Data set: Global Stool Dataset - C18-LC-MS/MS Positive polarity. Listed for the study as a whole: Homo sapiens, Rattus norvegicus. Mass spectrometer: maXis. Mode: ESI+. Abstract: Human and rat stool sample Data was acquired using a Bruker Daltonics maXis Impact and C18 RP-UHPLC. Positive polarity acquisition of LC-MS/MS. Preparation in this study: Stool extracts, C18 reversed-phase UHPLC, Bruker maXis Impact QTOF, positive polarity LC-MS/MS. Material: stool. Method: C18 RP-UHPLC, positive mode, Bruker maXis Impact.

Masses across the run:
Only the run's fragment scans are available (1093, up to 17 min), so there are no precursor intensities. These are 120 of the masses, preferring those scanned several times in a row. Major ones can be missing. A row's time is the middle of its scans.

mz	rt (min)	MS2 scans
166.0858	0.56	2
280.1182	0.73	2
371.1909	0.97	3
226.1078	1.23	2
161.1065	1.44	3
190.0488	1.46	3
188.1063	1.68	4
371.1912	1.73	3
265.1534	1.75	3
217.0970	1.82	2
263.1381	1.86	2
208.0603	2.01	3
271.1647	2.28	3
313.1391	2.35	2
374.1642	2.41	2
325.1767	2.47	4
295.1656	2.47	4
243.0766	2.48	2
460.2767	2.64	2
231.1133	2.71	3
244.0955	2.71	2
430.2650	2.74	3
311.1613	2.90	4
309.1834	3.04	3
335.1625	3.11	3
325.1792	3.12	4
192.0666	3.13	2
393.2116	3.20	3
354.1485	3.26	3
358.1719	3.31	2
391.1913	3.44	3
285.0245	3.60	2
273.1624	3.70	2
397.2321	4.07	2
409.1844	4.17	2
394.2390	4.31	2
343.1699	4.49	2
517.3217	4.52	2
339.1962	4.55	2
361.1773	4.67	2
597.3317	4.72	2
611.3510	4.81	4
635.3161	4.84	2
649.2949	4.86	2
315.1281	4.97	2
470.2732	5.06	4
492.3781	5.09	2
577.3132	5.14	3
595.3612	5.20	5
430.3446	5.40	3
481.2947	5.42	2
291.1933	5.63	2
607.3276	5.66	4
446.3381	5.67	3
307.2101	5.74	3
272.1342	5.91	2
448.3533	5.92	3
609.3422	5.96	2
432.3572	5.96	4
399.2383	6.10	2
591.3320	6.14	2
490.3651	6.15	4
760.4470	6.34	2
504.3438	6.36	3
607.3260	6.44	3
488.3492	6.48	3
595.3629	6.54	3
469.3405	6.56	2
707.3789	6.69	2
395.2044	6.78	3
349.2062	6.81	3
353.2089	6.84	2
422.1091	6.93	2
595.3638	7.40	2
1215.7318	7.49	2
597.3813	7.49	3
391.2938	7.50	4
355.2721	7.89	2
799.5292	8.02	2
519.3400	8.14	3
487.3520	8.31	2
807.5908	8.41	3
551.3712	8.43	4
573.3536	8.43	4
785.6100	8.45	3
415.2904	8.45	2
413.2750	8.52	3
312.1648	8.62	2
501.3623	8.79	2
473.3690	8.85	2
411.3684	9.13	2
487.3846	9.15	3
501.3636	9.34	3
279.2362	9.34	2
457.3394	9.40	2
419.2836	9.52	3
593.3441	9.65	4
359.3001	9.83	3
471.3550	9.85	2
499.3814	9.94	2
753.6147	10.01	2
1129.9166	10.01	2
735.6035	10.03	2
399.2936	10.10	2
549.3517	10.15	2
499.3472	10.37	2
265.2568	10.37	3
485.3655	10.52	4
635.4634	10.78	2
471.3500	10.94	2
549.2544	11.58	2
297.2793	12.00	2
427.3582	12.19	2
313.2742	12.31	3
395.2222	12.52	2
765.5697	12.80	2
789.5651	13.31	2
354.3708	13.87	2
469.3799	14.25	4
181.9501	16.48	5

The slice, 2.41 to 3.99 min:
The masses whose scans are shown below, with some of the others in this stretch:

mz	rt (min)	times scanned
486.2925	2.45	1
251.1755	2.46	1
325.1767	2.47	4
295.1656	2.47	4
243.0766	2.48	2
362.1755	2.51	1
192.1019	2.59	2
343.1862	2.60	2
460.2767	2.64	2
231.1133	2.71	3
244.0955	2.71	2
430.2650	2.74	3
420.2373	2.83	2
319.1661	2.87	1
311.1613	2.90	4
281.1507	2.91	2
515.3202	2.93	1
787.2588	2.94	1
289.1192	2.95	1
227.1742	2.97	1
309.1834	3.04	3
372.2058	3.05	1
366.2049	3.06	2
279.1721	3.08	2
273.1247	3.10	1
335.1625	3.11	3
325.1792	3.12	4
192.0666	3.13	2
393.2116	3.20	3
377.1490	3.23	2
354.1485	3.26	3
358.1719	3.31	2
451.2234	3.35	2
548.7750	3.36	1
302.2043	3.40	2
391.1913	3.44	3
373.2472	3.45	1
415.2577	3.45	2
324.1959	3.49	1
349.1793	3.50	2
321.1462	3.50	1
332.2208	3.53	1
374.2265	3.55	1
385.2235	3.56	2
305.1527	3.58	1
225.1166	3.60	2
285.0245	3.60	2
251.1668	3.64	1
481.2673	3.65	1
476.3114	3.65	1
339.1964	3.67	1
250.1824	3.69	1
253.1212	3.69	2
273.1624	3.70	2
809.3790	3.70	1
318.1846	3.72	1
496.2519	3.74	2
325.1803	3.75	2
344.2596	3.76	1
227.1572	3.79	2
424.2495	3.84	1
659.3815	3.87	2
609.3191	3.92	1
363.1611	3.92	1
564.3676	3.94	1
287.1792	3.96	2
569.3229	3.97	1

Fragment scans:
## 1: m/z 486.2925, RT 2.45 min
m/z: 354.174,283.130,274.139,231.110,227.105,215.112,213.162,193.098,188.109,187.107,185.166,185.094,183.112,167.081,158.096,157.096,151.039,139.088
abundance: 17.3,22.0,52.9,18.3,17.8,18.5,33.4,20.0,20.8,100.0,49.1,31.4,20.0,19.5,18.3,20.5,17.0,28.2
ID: C22H40N5O7+; most likely C22H39N5O7 as [M+H]+. No structure assigned. Confidence 0.87. Class: Polypeptides. A better scan would help confirm this.
Possible structures for C22H39N5O7 [M+H]+ (probability):
  CC(C)CC(NC(=O)C(N)C(C)C)C(=O)NC(CO)C(=O)N1CCCC1C(=O)NC(C)C(=O)O: 0.28
  CCC(C)C(NC(=O)C(N)C(C)C)C(=O)NC(CO)C(=O)N1CCCC1C(=O)NC(C)C(=O)O (in silico): 0.04
  not listed: 0.68
Peaks:
  354.174 C15H24N5O5+ (loss of C7H16O2)
  283.130 C13H19N2O5+
  274.139 C11H20N3O5+
  215.112 C8H15N4O3+
  213.162 C16H21+
  193.098 C10H13N2O2+
  187.107 C8H15N2O3+
  185.166 C10H21N2O+
  183.112 C9H15N2O2+
  167.081 C8H11N2O2+
  158.096 C11H12N+
  157.096 C7H13N2O2+
  151.039 C8H7O3+

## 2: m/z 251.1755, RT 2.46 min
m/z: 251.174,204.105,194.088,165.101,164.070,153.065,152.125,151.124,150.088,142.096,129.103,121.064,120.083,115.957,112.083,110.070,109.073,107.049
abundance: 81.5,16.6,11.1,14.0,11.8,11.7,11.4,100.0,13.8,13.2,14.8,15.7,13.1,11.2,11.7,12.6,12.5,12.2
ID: Fragments with one fitting formula: 151.124 C9H15N2+. Formula candidates: C14H23N2O2+, score 0.29.

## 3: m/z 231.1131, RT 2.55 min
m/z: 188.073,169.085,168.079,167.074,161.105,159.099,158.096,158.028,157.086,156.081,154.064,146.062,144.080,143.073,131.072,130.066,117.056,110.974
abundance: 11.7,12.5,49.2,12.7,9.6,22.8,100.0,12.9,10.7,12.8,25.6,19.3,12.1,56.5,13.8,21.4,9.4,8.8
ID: Tentative: Tetrahydroharman-3-carboxylic acid (C13H14N2O2, [M+H]+), CC1NC(C(=O)O)Cc2c1[nH]c1ccccc21, or a close isomer. Compound class: Alkaloids and derivatives / Harmala alkaloids.
Peaks:
  168.079 C12H10N+ (loss of CH5NO2)
  158.096 C11H12N+ (loss of C2H3NO2)
  156.081 C11H10N+ (loss of C2H5NO2)
  154.064 C11H8N+ (loss of C2H7NO2)
  144.080 C10H10N+ (loss of C3H5NO2)
  130.066 C9H8N+ (loss of C4H7NO2)

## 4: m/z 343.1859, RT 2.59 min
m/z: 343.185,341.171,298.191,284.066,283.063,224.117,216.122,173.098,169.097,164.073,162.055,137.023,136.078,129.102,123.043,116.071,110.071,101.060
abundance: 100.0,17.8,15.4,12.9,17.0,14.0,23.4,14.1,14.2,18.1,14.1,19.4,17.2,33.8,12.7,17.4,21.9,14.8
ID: Tentative composition C16H27N2O6+. This ion alone may not settle the call.

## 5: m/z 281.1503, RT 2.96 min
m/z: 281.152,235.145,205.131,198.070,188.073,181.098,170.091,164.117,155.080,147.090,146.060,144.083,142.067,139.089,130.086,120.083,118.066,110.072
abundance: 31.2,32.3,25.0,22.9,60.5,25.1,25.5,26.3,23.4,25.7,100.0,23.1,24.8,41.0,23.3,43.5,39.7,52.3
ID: Tentative composition C14H21N2O4+. This ion alone may not settle the call.

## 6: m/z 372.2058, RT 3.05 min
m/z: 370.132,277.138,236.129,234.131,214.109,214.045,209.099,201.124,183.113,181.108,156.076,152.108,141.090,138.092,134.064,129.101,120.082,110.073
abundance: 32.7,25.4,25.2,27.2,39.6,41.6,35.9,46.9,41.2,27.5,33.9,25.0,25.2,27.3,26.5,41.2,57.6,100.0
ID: Fragments with one fitting formula: 138.092 C8H12NO+.

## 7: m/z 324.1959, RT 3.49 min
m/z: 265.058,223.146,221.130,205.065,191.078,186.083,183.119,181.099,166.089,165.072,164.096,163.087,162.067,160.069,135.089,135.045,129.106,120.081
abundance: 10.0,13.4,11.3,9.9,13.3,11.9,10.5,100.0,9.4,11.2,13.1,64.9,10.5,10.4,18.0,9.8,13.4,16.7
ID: Tentative composition C21H26NO2+. Much of the strong signal is not assigned to this ion.

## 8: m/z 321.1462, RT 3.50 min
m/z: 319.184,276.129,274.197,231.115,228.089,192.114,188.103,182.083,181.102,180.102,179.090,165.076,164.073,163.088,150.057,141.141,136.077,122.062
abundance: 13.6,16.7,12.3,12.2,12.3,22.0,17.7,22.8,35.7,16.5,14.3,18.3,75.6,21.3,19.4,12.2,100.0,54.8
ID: Fragments with one fitting formula: 136.077 C8H10NO+.

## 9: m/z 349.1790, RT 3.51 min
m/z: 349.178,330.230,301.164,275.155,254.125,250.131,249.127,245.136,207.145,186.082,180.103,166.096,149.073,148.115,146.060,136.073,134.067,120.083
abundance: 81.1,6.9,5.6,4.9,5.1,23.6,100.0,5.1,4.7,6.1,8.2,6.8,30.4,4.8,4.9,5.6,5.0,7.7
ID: Formula candidates: C15H29N2O5S+, score 0.12.

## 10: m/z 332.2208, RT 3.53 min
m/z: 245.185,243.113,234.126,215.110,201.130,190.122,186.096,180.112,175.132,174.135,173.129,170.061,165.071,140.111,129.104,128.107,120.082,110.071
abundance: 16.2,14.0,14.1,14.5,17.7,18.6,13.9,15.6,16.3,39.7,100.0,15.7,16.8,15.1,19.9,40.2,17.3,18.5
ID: Tentative composition C20H30NO3+. Much of the strong signal is not assigned to this ion.

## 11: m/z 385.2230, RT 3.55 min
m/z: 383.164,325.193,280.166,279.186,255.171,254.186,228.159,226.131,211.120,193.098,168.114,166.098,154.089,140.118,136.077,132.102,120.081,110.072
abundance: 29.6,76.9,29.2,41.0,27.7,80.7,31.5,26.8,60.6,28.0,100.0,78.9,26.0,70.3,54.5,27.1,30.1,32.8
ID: Fragments with one fitting formula: 120.081 C8H10N+. Formula candidates: C21H29N4O3+, score 0.12.

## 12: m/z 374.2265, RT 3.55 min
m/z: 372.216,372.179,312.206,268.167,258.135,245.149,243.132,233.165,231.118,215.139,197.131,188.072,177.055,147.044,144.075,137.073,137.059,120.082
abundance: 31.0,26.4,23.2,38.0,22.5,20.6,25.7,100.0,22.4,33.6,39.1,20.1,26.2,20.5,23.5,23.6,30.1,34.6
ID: Tentative composition C17H32N3O6+. A better scan would help confirm this. Confidence 0.74.
Possible structures for C17H31N3O6 [M+H]+ (probability):
  Glu-Leu-Leu, CC(C)CC(NC(=O)C(CC(C)C)NC(=O)C(N)CCC(=O)O)C(=O)O: 0.06
  Glu-Leu-Ile, CCC(C)C(NC(=O)C(CC(C)C)NC(=O)C(N)CCC(=O)O)C(=O)O: 0.04
  CC(C)CC(NC(=O)C(CC(C)C)NC(=O)CCC(N)C(=O)O)C(=O)O: 0.04
  Glu-Ile-Leu, CCC(C)C(NC(=O)C(N)CCC(=O)O)C(=O)NC(CC(C)C)C(=O)O: 0.04
  not listed: 0.82
Peaks:
  245.149 C11H21N2O4+ (loss of C6H11NO2)
  243.132 C11H19N2O4+ (loss of C6H13NO2)
  233.165 C14H21N2O+
  215.139 C10H19N2O3+ (loss of C7H13NO3)
  197.131 C15H17+
  188.072 C11H10NO2+
  177.055 C10H9O3+
  147.044 C9H7O2+
  144.075 C5H10N3O2+
  137.059 C8H9O2+
  120.082 C8H10N+

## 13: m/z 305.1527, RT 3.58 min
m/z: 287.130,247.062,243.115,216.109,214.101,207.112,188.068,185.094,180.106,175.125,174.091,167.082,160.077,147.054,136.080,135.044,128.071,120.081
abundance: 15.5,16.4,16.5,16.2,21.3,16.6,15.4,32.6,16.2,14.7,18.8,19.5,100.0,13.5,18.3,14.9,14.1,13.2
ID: Fragments with one fitting formula: 120.081 C8H10N+.

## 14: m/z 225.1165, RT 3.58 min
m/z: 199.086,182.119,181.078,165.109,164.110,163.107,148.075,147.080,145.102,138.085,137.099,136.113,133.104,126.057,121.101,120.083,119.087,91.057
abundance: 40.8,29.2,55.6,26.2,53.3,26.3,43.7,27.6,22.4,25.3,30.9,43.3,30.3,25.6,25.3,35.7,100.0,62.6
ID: Fragments with one fitting formula: 145.102 C11H13+, 136.113 C9H14N+, 121.101 C9H13+.

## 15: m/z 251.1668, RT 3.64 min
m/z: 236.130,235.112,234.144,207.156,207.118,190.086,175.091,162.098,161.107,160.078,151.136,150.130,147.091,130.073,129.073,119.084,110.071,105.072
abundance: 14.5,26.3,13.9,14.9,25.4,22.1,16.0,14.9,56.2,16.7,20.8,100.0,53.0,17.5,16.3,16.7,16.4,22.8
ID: No annotation.

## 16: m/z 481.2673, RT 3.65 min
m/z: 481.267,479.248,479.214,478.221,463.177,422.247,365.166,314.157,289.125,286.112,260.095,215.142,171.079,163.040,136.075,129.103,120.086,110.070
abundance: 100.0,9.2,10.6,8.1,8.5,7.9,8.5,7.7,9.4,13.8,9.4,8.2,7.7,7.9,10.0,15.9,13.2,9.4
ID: Tentative composition C26H38N2NaO5+. This ion alone may not settle the call. Confidence 0.80.
Peaks:
  481.267 precursor
  136.075 C8H10NO+
  129.103 C6H13N2O+

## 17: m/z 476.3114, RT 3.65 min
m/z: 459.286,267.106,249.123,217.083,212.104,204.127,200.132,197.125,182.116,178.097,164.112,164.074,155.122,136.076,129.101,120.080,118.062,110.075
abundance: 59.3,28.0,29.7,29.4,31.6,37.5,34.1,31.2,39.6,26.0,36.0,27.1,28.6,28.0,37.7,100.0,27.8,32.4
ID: Tentative composition C26H42N3O5+. Confidence 0.81.
Peaks:
  459.286 C26H39N2O5+ (loss of NH3)
  249.123 C13H17N2O3+
  217.083 C8H13N2O5+
  182.116 C10H16NO2+
  178.097 C9H12N3O+
  136.076 C8H10NO+
  129.101 C6H13N2O+
  120.080 C8H10N+

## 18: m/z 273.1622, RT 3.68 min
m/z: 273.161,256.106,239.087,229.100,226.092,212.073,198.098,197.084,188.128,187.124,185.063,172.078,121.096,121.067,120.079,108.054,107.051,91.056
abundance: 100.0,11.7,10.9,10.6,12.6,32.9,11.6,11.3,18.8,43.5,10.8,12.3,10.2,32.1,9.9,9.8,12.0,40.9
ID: Fragments with one fitting formula: 121.096 C4H13N2O2+.

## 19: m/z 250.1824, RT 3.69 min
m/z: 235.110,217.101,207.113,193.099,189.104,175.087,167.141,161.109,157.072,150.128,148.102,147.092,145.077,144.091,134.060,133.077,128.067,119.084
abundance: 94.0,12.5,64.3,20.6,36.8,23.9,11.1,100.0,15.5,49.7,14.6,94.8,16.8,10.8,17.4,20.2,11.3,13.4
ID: Fragments with one fitting formula: 150.128 C10H16N+.

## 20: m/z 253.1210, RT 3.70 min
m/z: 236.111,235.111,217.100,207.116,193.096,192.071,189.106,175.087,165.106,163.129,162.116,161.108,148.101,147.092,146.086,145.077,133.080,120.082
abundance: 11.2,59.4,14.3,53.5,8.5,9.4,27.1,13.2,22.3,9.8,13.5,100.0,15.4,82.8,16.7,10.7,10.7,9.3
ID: Precursor loses H2O to 235.111, 2 H2O to 217.100, CH2O2 to 207.116, CH2O2 + H2O to 189.106. Fragments with one fitting formula: 120.082 C8H10N+. Formula candidates: C10H22O5P+, score 0.36.

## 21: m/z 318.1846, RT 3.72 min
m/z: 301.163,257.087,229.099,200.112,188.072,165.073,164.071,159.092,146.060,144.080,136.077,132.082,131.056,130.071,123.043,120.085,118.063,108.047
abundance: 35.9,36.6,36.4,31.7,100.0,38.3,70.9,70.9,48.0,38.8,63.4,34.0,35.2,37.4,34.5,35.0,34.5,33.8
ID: Fragments with one fitting formula: 144.080 C10H10N+, 132.082 C9H10N+.

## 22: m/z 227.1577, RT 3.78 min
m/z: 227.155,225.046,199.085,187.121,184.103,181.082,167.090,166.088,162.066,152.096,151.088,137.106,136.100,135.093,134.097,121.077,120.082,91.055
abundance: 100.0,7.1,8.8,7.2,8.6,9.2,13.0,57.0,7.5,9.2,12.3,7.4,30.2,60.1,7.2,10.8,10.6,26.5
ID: Unassigned.

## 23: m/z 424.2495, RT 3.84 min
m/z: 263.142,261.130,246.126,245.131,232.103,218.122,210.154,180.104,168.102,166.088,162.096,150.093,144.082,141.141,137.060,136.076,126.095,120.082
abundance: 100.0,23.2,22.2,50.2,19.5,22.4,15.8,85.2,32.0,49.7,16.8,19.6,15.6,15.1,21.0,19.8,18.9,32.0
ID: Fragments with one fitting formula: 144.082 C10H10N+, 120.082 C8H10N+.

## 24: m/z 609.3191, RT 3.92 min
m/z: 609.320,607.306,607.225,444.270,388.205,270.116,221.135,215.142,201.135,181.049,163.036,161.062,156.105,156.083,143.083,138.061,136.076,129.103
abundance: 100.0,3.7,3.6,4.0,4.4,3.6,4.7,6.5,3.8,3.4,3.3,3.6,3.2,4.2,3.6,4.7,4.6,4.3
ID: Tentative composition C26H46N6NaO9+. This ion alone may not settle the call. Confidence 0.54.
Peaks:
  609.320 precursor
  215.142 C15H19O+
  136.076 C8H10NO+
  129.103 C6H13N2O+

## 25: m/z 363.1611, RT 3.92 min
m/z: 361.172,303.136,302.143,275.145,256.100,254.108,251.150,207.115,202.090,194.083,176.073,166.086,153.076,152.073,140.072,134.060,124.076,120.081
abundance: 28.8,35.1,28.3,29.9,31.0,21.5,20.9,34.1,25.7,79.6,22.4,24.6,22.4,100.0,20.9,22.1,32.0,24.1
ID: Fragments with one fitting formula: 140.072 C7H10NO2+, 124.076 C7H10NO+, 120.081 C8H10N+.

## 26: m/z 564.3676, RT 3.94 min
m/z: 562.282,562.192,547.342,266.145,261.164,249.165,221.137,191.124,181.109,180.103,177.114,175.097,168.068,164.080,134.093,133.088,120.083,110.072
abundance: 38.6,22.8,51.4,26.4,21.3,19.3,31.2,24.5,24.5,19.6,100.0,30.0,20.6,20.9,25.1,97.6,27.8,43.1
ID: Precursor loses NH3 to 547.342. Formula candidates: C27H54N3O7S+, score 0.10.

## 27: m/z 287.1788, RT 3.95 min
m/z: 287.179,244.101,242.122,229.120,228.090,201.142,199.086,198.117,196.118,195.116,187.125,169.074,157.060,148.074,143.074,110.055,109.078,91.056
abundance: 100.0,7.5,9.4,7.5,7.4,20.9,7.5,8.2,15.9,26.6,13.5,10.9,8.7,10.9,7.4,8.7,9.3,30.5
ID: Formula candidates: C14H27N2O2S+, score 0.08.

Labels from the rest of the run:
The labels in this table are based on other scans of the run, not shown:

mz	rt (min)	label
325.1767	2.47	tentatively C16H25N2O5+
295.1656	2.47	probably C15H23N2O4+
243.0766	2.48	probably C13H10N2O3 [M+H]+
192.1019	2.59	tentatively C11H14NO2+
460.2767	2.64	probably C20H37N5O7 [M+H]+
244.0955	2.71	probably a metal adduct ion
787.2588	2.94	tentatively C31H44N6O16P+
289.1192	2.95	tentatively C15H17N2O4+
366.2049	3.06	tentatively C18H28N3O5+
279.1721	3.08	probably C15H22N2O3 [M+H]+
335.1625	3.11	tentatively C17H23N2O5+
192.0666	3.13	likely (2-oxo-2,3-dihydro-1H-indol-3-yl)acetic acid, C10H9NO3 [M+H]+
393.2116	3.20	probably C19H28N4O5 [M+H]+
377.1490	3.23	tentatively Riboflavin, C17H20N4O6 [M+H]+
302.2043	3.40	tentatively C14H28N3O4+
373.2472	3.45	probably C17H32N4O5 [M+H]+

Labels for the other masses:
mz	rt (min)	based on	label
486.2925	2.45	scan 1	probably C22H39N5O7 [M+H]+
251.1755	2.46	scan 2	unassigned
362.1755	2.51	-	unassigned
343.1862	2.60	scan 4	tentatively C16H27N2O6+
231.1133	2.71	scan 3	tentatively Tetrahydroharman-3-carboxylic acid or an isomer, C13H14N2O2 [M+H]+
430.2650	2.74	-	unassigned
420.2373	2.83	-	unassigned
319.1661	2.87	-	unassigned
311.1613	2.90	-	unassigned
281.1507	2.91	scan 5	tentatively C14H21N2O4+
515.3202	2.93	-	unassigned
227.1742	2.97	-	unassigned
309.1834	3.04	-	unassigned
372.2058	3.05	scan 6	unassigned
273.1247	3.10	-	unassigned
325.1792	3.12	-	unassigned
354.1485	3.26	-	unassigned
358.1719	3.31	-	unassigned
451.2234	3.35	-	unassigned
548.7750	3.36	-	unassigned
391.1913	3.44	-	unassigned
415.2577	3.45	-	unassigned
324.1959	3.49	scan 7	tentatively C21H26NO2+ (the spectrum may be mixed)
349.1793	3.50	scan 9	unassigned
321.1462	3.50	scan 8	unassigned
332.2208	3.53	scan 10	tentatively C20H30NO3+ (the spectrum may be mixed)
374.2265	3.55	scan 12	tentatively C17H32N3O6+
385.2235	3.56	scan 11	unassigned
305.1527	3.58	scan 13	unassigned
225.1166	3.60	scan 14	unassigned
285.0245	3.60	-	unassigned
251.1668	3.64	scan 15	unassigned
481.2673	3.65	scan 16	tentatively C26H38N2NaO5+
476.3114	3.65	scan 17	tentatively C26H42N3O5+
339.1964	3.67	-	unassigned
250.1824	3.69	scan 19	unassigned
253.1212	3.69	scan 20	unassigned
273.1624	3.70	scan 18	unassigned
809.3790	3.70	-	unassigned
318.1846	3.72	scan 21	unassigned
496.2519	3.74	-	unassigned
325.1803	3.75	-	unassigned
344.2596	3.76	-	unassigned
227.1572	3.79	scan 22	unassigned
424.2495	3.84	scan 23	unassigned
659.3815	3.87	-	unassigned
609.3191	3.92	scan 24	tentatively C26H46N6NaO9+
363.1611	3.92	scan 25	unassigned
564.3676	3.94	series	probably an ethoxylated polymer, one of a series with steps of C2H4O
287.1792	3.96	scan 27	unassigned
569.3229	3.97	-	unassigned